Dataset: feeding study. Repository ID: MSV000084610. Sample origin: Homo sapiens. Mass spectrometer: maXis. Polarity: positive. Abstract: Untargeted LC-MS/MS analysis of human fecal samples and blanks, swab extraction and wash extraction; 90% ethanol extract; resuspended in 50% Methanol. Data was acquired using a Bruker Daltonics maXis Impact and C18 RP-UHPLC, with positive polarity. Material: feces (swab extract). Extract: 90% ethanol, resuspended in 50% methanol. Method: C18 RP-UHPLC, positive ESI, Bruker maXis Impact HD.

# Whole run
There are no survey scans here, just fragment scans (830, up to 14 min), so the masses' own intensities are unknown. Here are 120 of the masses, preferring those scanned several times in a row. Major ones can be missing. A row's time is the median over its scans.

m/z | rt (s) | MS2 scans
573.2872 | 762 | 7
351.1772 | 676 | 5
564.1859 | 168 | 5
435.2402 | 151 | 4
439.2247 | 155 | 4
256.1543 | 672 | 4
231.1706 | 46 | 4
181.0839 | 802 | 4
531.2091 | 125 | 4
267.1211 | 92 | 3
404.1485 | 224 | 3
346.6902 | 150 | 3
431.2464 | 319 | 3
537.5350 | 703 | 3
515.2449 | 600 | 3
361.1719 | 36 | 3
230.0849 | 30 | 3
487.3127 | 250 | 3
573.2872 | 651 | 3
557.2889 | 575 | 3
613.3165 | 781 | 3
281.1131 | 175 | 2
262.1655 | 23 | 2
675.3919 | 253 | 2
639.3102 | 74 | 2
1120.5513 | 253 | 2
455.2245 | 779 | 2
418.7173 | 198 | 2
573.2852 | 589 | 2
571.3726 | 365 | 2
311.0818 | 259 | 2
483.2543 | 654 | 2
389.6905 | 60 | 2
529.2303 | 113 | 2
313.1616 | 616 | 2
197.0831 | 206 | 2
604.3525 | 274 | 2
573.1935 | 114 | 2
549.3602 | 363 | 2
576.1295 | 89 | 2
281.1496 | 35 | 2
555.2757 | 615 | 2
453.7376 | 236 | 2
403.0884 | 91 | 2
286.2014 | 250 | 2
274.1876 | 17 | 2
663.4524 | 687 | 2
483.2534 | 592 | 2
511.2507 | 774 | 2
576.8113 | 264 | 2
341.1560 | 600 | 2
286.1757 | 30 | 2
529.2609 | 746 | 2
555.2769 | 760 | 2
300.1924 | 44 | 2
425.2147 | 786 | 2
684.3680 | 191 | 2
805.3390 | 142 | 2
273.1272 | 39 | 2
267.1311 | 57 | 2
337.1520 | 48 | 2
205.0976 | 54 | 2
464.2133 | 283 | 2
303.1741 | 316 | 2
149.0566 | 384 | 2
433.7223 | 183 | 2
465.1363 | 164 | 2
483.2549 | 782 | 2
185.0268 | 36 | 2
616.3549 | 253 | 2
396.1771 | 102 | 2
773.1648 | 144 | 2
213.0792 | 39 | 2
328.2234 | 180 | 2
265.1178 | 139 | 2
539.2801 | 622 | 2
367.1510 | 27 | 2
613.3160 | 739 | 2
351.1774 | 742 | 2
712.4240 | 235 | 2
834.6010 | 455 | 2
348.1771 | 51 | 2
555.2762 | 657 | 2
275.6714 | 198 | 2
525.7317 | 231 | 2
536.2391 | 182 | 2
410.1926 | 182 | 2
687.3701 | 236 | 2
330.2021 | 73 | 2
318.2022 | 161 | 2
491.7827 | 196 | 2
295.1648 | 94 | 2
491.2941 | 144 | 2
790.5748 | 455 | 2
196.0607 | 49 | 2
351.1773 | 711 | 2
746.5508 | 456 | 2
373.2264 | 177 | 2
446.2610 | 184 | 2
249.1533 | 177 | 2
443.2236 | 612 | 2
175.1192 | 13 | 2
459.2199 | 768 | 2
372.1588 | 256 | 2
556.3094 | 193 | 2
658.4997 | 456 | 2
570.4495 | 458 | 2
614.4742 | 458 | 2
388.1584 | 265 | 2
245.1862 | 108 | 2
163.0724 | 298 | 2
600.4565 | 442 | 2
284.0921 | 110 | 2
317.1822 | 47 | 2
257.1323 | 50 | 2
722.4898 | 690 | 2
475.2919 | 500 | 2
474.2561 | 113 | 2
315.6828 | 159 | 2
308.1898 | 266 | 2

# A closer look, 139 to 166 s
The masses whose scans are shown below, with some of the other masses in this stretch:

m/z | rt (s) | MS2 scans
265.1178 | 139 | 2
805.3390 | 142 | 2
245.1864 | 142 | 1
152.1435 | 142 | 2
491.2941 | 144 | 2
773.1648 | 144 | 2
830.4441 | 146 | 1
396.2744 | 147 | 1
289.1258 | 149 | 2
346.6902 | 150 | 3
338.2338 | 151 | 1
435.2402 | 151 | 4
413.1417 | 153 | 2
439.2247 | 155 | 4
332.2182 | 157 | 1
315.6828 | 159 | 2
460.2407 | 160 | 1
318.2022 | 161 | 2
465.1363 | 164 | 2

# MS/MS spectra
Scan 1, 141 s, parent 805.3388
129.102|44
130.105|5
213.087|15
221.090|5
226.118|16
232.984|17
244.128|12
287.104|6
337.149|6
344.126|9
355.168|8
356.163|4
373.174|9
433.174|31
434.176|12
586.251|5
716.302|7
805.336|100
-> Tentative composition C32H53N8O14S+.
Peak formulas, by exact mass:
m/z 805.336 C32H53N8O14S+ precursor
m/z 129.102 C6H13N2O+

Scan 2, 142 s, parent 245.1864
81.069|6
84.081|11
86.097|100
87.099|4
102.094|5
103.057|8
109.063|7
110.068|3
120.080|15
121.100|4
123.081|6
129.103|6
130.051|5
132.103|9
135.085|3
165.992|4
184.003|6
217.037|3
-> Likely H-Ile-Leu-OH, CCC(C)C(N)C(=O)NC(CC(C)C)C(=O)O or a close isomer (C12H24N2O3, [M+H]+). Class: Carboxylic acids and derivatives.
Peak formulas, by exact mass:
m/z 132.103 C6H14NO2+
m/z 129.103 C6H13N2O+
m/z 120.080 C8H10N+
m/z 86.097 C5H12N+
m/z 84.081 C5H10N+
m/z 81.069 C6H9+

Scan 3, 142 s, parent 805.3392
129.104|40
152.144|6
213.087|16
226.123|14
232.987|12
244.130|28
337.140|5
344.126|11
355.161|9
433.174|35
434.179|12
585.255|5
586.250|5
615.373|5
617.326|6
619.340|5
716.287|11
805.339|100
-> Tentative composition C32H53N8O14S+.
Peak formulas, by exact mass:
m/z 805.339 C32H53N8O14S+ precursor
m/z 716.287 C29H46N7O12S+ (C3H7NO2 lost)
m/z 615.373 C28H51N6O9+
m/z 232.987 C6H5N2O6S+
m/z 152.144 C10H18N+

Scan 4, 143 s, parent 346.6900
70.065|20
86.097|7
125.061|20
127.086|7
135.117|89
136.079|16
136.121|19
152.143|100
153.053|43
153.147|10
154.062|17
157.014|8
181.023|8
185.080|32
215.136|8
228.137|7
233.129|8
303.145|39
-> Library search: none. No formula scored well. Small ions: 135.117 C10H15+, 86.097 C5H12N+, 70.065 C4H8N+.

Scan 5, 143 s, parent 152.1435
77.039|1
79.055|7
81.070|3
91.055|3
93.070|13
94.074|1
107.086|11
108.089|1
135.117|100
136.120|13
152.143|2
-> Composition C10H18N+; not identified further.
Peak formulas, by exact mass:
m/z 152.143 C10H18N+ precursor
m/z 135.117 C10H15+ (NH3 lost)
m/z 107.086 C8H11+ (C2H7N lost)
m/z 93.070 C7H9+ (C3H9N lost)
m/z 79.055 C6H7+ (C4H11N lost)

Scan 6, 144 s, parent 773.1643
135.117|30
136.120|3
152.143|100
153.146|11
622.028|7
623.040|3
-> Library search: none. No formula scored well. Small ions: 152.143 C10H18N+, 135.117 C10H15+.

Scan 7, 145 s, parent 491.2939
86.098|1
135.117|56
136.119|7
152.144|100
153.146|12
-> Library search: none. No formula scored well. Small ions: 152.144 C10H18N+, 135.117 C10H15+.

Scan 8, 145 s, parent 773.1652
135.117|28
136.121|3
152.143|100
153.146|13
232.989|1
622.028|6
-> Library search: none. No formula scored well. Small ions: 152.143 C10H18N+, 135.117 C10H15+.

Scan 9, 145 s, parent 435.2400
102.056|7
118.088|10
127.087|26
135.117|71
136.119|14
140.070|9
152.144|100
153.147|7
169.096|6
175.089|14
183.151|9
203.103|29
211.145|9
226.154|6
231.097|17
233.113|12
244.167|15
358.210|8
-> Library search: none. No formula scored well. Small ions: 152.144 C10H18N+, 135.117 C10H15+, 102.056 C4H8NO2+.

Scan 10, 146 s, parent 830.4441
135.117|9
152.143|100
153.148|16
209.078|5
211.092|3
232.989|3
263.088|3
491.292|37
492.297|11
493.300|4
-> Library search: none. No formula scored well. Small ions: 152.143 C10H18N+, 135.117 C10H15+.

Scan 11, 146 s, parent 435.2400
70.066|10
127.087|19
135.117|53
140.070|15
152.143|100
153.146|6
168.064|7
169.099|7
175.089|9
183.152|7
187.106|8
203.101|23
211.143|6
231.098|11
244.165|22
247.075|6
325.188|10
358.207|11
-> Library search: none. No formula scored well. Small ions: 152.143 C10H18N+, 135.117 C10H15+, 70.066 C4H8N+.

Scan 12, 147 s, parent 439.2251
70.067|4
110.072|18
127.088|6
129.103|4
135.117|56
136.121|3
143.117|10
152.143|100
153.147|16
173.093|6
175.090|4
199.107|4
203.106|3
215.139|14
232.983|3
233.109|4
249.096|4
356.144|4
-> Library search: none. No formula scored well. Small ions: 152.143 C10H18N+, 135.117 C10H15+.

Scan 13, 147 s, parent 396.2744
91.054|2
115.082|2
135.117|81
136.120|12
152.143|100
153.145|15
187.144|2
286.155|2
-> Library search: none. No formula scored well. Small ions: 152.143 C10H18N+, 135.117 C10H15+.

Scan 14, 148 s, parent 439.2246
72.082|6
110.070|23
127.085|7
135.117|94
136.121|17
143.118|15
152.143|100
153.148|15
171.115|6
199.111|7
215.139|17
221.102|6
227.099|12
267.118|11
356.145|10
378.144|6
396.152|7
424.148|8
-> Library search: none. No formula scored well. Small ions: 152.143 C10H18N+, 135.117 C10H15+, 72.082 C4H10N+.

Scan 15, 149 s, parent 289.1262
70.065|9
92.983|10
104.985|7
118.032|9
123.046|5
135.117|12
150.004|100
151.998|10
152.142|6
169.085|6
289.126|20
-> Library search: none. No formula scored well. Small ions: 135.117 C10H15+, 70.065 C4H8N+.

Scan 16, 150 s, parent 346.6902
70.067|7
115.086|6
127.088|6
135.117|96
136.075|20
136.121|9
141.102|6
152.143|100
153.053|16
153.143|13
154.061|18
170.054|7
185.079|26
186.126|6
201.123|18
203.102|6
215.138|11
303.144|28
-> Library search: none. No formula scored well. Small ions: 135.117 C10H15+, 115.086 C5H11N2O+.

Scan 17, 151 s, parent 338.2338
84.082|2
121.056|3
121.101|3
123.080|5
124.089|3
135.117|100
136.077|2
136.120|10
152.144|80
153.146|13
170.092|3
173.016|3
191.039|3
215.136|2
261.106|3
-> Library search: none. Candidate ion formulas, none certain: C19H32NO4+ 0.50. Small ions: 152.144 C10H18N+, 135.117 C10H15+.

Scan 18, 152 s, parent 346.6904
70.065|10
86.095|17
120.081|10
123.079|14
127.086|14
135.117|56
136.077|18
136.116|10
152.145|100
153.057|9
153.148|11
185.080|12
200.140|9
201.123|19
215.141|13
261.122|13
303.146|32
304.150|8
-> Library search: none. No formula scored well. Small ions: 135.117 C10H15+, 120.081 C8H10N+, 86.095 C5H12N+, 70.065 C4H8N+.

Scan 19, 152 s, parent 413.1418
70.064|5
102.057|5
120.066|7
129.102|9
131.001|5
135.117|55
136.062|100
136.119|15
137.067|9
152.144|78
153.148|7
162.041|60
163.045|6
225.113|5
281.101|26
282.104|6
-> [M+H]+ of C15H20N6O8; best candidate, uncertain: N6-Threonylcarbamoyladenosine, CC(O)C(NC(=O)Nc1ncnc2c1ncn2C1OC(CO)C(O)C1O)C(=O)O.
Chance of each structure for C15H20N6O8 [M+H]+:
N6-Threonylcarbamoyladenosine, CC(O)C(NC(=O)Nc1ncnc2c1ncn2C1OC(CO)C(O)C1O)C(=O)O: 62%
CC(O)C(NC(=O)N(c1ncnc2nc[nH]c12)C1OC(CO)C(O)C1O)C(=O)O: 5%
CC(O)C(NC(=O)Nc1ncnc2nc[nH]c12)C(=O)OC1OC(CO)C(O)C1O: 3%
none of these: 30%
Peak formulas, by exact mass:
m/z 162.041 C6H4N5O+
m/z 152.144 C10H18N+
m/z 136.062 C5H6N5+
m/z 135.117 C10H15+
m/z 129.102 C6H13N2O+
m/z 120.066 C4H10NO3+

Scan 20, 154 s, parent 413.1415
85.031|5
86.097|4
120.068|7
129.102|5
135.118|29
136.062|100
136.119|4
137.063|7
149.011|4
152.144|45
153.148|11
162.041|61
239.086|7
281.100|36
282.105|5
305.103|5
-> [M+H]+ of C15H20N6O8. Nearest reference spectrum N6-Threonylcarbamoyladenosine, CC(O)C(NC(=O)Nc1ncnc2c1ncn2C1OC(CO)C(O)C1O)C(=O)O; the fit is partial, so an isomer is as likely.
Peak formulas, by exact mass:
m/z 281.100 C10H13N6O4+
m/z 162.041 C6H4N5O+

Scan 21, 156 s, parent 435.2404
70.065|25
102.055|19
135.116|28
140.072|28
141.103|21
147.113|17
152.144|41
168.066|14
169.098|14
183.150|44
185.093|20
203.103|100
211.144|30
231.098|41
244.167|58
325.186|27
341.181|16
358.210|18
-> Reads as magnesium adduct ion (MgC15H38N3O8Na+).

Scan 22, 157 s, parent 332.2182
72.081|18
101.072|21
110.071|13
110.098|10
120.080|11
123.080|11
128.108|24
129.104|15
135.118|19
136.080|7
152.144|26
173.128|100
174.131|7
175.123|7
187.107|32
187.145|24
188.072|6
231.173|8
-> Ion C15H30N3O5+, likely [M+H]+ of C15H29N3O5; structure open.
Chance of each structure for C15H29N3O5 [M+H]+:
Thr-Val-Leu, CC(C)CC(NC(=O)C(NC(=O)C(N)C(C)O)C(C)C)C(=O)O: 15%
Thr-Val-Ile, CCC(C)C(NC(=O)C(NC(=O)C(N)C(C)O)C(C)C)C(=O)O: 14%
Ser-Ile-Ile, CCC(C)C(NC(=O)C(NC(=O)C(N)CO)C(C)CC)C(=O)O: 7%
none of these: 64%
Peak formulas, by exact mass:
m/z 187.145 C9H19N2O2+
m/z 187.107 C8H15N2O3+
m/z 175.123 C11H15N2+
m/z 173.128 C8H17N2O2+
m/z 152.144 C10H18N+
m/z 120.080 C8H10N+
m/z 110.071 C5H8N3+
m/z 101.072 C4H9N2O+
m/z 72.081 C4H10N+

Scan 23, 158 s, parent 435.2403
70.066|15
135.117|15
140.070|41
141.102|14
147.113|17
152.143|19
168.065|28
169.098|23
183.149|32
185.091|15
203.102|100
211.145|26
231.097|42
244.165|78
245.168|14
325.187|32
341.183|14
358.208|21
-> Reads as magnesium adduct ion (MgC15H38N3O8Na+).

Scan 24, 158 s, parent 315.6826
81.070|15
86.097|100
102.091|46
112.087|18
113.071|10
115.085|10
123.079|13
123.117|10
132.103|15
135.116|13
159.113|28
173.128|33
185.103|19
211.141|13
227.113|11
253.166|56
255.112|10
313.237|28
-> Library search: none. No formula scored well. Small ions: 113.071 C5H9N2O+, 86.097 C5H12N+, 81.070 C6H9+.

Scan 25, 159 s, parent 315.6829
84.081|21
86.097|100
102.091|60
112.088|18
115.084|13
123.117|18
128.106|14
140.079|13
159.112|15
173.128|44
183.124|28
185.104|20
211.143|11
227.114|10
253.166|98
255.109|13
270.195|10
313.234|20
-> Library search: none. No formula scored well. Small ions: 86.097 C5H12N+, 84.081 C5H10N+.

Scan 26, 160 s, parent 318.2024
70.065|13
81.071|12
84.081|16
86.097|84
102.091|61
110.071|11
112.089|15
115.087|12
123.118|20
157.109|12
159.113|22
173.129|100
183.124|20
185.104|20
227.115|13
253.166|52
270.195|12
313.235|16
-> Ion C14H28N3O5+, likely [M+H]+ of C14H27N3O5; structure open. A better scan would help confirm this.
Chance of each structure for C14H27N3O5 [M+H]+:
Ser-Val-Leu, CC(C)CC(NC(=O)C(NC(=O)C(N)CO)C(C)C)C(=O)O: 7%
Ser-Val-Ile, CCC(C)C(NC(=O)C(NC(=O)C(N)CO)C(C)C)C(=O)O: 5%
none of these: 88%
Peak formulas, by exact mass:
m/z 227.115 C11H17NO4+•
m/z 173.129 C8H17N2O2+
m/z 159.113 C7H15N2O2+
m/z 115.087 C5H11N2O+
m/z 110.071 C5H8N3+
m/z 102.091 C5H12NO+
m/z 86.097 C5H12N+
m/z 84.081 C5H10N+
m/z 81.071 C6H9+
m/z 70.065 C4H8N+

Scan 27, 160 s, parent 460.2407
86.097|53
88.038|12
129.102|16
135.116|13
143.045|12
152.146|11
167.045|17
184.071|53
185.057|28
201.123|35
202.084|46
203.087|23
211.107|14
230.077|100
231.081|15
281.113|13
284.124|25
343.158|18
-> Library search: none. No formula scored well. Small ions: 143.045 C5H7N2O3+, 86.097 C5H12N+.

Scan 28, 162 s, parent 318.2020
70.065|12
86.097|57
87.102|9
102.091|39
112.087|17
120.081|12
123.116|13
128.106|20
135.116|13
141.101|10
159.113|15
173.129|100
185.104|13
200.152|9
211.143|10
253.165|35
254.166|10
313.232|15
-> Ion C14H28N3O5+, likely [M+H]+ of C14H27N3O5; structure open. A better scan would help confirm this.
Chance of each structure for C14H27N3O5 [M+H]+:
Ser-Val-Leu, CC(C)CC(NC(=O)C(NC(=O)C(N)CO)C(C)C)C(=O)O: 6%
Ser-Val-Ile, CCC(C)C(NC(=O)C(NC(=O)C(N)CO)C(C)C)C(=O)O: 4%
none of these: 90%
Peak formulas, by exact mass:
m/z 211.143 C11H19N2O2+
m/z 173.129 C8H17N2O2+
m/z 159.113 C7H15N2O2+
m/z 135.116 C10H15+
m/z 123.116 C9H15+
m/z 120.081 C8H10N+
m/z 112.087 C5H10N3+
m/z 102.091 C5H12NO+
m/z 86.097 C5H12N+
m/z 70.065 C4H8N+

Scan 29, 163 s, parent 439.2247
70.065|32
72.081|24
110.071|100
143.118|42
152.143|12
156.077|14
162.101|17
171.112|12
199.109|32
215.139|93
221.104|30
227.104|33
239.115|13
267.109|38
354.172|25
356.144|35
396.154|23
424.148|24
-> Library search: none. No formula scored well. Small ions: 152.143 C10H18N+, 72.081 C4H10N+, 70.065 C4H8N+.

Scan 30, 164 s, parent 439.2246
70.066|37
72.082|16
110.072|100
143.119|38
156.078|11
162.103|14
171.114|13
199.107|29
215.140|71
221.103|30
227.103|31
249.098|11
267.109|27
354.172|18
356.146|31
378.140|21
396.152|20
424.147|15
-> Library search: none. No formula scored well. Small ions: 143.119 C7H15N2O+, 72.082 C4H10N+, 70.066 C4H8N+.

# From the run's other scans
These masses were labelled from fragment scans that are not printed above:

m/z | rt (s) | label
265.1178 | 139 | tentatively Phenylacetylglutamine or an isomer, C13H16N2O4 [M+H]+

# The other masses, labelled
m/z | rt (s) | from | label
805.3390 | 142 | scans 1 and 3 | tentatively C32H53N8O14S+
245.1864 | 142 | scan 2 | likely H-Ile-Leu-OH or an isomer, C12H24N2O3 [M+H]+
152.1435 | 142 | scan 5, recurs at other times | C10H18N+ (perhaps background, or a peak's tail)
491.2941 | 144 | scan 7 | not assigned
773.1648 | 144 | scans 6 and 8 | not assigned
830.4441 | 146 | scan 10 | not assigned
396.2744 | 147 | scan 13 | not assigned
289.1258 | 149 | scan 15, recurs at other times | not assigned (perhaps background, or a peak's tail)
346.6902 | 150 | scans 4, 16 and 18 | not assigned
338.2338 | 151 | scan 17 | not assigned
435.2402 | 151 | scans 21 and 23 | probably a magnesium adduct ion
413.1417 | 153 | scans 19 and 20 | tentatively N6-Threonylcarbamoyladenosine, C15H20N6O8 [M+H]+
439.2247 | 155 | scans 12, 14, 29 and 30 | not assigned
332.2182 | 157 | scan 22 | probably C15H29N3O5 [M+H]+
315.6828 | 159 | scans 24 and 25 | not assigned
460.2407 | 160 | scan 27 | not assigned
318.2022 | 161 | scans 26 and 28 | probably C14H27N3O5 [M+H]+
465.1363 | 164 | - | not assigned